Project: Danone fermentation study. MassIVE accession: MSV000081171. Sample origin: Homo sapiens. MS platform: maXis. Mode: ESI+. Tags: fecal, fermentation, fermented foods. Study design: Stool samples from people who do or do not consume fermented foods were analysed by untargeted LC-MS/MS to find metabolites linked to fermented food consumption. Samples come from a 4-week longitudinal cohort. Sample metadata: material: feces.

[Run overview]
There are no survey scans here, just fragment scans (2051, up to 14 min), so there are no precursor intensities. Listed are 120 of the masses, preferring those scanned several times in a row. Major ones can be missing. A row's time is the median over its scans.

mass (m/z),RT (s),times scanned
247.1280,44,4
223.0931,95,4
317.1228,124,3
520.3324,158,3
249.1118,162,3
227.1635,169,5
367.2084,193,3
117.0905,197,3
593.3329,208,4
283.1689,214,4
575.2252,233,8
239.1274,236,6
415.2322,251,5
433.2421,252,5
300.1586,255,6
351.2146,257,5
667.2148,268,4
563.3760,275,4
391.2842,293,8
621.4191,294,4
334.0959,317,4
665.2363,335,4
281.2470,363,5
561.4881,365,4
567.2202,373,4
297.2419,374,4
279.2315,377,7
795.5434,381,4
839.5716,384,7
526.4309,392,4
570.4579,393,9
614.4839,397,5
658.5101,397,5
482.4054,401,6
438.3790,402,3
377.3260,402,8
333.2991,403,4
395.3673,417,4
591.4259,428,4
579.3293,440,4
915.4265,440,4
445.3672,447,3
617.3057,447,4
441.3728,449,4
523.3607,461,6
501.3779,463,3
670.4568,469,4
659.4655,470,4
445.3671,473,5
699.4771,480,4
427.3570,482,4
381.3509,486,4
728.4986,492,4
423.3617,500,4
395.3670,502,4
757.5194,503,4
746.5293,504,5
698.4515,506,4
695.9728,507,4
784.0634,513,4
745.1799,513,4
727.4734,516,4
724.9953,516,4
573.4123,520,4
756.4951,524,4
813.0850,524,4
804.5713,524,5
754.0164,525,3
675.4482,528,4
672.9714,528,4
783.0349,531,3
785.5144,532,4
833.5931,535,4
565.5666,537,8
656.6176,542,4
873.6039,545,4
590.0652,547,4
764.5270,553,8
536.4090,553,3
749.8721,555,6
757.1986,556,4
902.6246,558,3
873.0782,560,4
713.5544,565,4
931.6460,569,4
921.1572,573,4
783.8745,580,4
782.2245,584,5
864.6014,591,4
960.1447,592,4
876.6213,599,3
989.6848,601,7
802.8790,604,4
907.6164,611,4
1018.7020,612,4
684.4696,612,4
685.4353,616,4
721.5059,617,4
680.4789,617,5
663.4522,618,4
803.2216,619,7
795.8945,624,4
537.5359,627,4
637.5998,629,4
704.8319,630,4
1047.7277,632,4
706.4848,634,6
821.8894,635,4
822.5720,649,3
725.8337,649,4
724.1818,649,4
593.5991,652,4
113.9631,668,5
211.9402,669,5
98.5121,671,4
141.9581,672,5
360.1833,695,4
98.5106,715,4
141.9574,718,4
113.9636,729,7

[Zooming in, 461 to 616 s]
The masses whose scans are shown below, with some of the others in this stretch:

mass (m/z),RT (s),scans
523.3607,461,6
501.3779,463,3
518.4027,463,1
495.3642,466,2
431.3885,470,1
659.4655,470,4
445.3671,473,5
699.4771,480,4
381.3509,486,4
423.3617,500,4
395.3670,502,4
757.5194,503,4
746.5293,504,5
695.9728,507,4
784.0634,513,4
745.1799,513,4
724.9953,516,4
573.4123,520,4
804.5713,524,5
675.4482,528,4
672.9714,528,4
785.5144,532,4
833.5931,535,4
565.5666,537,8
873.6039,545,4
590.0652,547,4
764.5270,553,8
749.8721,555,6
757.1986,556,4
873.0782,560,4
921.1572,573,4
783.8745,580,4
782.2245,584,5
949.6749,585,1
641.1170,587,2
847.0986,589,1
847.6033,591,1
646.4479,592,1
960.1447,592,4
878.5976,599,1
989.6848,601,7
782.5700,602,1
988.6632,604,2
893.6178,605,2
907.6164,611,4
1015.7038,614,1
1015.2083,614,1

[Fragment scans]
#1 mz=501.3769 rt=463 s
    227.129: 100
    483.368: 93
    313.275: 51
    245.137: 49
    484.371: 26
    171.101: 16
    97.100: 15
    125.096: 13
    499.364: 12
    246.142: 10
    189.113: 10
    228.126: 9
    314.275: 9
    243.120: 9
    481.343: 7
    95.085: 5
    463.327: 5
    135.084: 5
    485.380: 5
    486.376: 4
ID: Tentative composition C28H53O7+.
Fragment ions: 483.368 = C28H51O6+ (H2O lost); 313.275 = C19H37O3+ (C9H16O4 lost); 245.137 = C12H21O5+; 227.129 = C12H19O4+; 171.101 = C9H15O3+; 125.096 = C8H13O+; 97.100 = C7H13+; 95.085 = C7H11+

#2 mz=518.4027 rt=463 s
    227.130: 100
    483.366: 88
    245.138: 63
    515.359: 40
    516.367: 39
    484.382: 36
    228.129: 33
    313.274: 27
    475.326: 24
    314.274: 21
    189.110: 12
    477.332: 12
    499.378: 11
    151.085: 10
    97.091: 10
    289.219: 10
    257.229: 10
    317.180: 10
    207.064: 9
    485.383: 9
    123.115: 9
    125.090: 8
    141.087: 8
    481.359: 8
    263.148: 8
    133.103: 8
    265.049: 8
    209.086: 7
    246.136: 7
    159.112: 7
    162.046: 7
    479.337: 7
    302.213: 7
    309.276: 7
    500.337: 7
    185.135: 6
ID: The ion is C28H56NO7+. Likely class: Glycerolipids. A better scan would help confirm this.
Fragment ions: 483.366 = C28H51O6+ (H2O + NH3 lost); 313.274 = C19H37O3+; 263.148 = C12H23O6+; 245.138 = C12H21O5+; 227.130 = C15H17NO+•; 207.064 = C11H11O4+

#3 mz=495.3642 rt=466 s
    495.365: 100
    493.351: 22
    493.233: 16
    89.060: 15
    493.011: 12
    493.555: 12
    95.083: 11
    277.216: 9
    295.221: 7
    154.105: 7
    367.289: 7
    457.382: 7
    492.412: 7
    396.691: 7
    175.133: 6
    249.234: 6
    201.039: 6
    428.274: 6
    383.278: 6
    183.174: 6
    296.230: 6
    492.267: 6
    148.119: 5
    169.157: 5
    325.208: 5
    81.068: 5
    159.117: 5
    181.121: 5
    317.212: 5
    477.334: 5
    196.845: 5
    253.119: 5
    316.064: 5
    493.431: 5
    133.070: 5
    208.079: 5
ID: Tentative composition C27H52NaO6+. Another ion of the same compound would help confirm this.

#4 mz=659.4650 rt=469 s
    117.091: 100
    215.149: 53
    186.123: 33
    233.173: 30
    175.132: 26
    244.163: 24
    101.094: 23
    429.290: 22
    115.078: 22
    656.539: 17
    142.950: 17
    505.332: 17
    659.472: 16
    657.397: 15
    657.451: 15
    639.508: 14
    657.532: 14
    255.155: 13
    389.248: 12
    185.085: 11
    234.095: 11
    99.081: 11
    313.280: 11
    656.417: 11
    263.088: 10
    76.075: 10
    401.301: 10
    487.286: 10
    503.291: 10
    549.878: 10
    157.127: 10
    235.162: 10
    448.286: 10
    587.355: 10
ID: By mass alone: 99.081 C6H11O+, 76.075 C3H10NO+. No formula scored well. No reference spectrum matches.

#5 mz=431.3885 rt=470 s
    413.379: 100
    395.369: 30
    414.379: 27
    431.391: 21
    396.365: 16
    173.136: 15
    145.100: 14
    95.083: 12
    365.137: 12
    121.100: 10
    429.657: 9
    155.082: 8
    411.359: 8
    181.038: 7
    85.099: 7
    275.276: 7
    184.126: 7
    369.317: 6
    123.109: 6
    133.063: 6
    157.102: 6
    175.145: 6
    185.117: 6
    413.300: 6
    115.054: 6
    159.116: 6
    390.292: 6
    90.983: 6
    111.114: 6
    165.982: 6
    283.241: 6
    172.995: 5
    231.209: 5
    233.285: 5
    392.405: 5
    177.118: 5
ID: Tentative composition C29H51O2+.

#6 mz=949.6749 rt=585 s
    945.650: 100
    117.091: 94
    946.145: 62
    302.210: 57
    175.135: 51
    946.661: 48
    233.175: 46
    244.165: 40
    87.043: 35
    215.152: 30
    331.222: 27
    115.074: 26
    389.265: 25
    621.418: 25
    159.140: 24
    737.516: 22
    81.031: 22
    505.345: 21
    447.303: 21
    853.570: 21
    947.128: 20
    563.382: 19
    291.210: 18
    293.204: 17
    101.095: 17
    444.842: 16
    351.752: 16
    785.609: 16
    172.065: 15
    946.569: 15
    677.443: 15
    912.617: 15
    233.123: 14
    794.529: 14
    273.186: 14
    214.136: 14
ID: By mass alone: 117.091 C6H13O2+, 87.043 C4H7O2+. No formula scored well. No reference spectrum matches.

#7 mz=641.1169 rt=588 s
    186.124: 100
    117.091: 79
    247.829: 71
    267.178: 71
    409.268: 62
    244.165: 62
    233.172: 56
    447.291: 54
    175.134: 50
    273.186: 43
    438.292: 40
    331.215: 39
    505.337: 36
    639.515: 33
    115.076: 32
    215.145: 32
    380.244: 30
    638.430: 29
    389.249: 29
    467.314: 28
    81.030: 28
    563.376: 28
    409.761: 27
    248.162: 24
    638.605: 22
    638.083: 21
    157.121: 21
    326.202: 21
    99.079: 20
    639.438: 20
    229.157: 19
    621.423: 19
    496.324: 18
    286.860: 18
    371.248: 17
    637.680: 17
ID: Tentative composition C30H25O16+. A better scan would help confirm this. Some main peaks are unassigned, so the spectrum may be mixed.

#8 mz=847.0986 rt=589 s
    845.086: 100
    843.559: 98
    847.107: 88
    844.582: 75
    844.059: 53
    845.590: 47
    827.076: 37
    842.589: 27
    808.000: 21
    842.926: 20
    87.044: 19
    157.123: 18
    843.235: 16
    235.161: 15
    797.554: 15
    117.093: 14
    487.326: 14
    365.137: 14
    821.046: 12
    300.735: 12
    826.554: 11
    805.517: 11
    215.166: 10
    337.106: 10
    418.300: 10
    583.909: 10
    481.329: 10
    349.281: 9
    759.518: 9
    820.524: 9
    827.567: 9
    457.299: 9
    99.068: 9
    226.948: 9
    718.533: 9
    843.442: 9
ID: By mass alone: 157.123 C9H17O2+, 87.044 C4H7O2+. No formula scored well. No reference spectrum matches.

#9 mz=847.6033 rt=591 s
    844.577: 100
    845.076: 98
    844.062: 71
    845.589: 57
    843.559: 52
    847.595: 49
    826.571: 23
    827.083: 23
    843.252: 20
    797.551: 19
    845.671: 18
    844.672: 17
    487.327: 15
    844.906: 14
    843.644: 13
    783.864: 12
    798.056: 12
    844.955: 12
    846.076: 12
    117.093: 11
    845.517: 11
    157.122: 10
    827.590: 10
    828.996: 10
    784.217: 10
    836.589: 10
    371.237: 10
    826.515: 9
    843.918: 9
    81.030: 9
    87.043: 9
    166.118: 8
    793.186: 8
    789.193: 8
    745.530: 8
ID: By mass alone: 157.122 C9H17O2+, 87.043 C4H7O2+. No formula scored well. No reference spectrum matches.

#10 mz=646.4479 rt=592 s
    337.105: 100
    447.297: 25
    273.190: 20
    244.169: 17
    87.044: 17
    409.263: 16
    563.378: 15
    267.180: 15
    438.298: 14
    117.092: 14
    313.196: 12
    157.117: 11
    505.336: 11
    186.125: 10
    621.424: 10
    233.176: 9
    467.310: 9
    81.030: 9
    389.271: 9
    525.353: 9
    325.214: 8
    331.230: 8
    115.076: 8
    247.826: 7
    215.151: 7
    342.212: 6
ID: By mass alone: 117.092 C6H13O2+, 115.076 C6H11O2+, 87.044 C4H7O2+. No formula scored well. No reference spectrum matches.

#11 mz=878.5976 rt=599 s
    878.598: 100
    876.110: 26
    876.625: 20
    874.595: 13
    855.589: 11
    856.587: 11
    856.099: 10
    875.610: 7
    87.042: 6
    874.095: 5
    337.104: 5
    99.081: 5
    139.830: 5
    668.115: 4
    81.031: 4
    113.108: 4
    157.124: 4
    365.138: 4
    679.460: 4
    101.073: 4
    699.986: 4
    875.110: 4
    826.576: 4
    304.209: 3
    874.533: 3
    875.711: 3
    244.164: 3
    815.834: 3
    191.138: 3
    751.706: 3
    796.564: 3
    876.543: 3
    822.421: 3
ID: By mass alone: 113.108 C6H13N2+, 99.081 C6H11O+. No formula scored well. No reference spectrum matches.

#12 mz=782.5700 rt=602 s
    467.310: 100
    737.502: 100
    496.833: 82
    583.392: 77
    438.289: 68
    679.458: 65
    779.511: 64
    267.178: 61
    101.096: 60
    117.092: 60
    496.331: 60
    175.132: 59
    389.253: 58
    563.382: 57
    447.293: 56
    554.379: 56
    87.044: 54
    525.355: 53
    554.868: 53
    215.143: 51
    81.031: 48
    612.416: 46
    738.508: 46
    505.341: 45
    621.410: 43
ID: Tentative composition C44H81NO8P+.

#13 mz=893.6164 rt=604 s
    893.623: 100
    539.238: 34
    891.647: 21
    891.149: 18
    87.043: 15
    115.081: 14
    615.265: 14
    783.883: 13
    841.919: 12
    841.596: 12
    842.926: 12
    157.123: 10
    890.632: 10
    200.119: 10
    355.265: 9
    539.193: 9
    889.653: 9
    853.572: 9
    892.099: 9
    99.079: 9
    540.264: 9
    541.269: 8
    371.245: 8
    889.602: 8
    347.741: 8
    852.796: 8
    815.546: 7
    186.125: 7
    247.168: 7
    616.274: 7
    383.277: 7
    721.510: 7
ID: By mass alone: 157.123 C9H17O2+, 87.043 C4H7O2+. No formula scored well. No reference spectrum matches.

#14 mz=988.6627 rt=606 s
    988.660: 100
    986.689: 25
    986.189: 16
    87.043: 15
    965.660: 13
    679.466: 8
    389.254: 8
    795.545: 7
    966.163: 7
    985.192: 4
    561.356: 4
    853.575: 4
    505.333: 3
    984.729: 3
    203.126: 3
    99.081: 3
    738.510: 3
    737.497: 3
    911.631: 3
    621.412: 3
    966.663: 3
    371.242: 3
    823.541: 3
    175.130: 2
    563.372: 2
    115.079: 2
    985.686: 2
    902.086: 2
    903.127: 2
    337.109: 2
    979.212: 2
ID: By mass alone: 99.081 C6H11O+, 87.043 C4H7O2+. No formula scored well. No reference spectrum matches.

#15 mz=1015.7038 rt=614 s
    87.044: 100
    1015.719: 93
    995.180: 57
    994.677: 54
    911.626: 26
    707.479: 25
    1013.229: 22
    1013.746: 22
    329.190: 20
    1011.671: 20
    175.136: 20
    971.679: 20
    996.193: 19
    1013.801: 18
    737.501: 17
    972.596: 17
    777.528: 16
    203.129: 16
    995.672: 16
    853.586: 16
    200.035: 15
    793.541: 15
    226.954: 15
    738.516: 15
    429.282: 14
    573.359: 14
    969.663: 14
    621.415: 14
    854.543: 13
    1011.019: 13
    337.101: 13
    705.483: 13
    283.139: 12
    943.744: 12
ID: Losses from the precursor: C2H6O to 969.663. By mass alone: 87.044 C4H7O2+. No formula scored well. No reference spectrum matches.

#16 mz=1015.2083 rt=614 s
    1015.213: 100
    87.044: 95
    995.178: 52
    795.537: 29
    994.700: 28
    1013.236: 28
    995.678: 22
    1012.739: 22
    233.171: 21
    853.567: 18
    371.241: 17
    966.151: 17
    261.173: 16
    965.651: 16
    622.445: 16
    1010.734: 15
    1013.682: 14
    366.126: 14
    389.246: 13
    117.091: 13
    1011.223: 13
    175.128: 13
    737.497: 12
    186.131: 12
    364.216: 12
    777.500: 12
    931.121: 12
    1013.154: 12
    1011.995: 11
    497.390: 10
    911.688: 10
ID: By mass alone: 117.091 C6H13O2+, 87.044 C4H7O2+. No formula scored well. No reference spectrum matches.

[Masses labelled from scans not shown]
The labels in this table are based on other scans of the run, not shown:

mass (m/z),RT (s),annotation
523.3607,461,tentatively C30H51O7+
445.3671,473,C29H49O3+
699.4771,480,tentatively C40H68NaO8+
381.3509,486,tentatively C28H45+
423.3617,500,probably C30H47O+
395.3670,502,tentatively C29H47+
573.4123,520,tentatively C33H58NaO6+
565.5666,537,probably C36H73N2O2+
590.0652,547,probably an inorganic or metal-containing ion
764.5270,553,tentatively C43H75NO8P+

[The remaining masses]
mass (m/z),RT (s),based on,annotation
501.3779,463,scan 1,tentatively C28H53O7+
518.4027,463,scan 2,probably C28H56NO7+
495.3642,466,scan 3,tentatively C27H52NaO6+
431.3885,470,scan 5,tentatively C29H51O2+
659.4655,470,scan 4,not assigned
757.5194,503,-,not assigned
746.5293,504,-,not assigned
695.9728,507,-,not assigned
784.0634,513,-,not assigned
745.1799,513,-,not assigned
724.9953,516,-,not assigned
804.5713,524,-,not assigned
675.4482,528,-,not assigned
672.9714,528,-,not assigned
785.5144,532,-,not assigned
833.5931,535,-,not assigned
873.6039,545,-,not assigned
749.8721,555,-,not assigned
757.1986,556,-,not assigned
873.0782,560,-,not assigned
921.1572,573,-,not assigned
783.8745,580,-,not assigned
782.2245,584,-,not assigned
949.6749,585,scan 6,not assigned
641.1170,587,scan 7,tentatively C30H25O16+ (the spectrum may be mixed)
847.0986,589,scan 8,not assigned
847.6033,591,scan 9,not assigned
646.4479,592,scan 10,not assigned
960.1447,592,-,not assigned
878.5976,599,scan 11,not assigned
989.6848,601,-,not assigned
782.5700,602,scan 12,tentatively C44H81NO8P+
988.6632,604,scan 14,not assigned
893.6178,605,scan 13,not assigned
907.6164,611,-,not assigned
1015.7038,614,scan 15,not assigned
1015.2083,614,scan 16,not assigned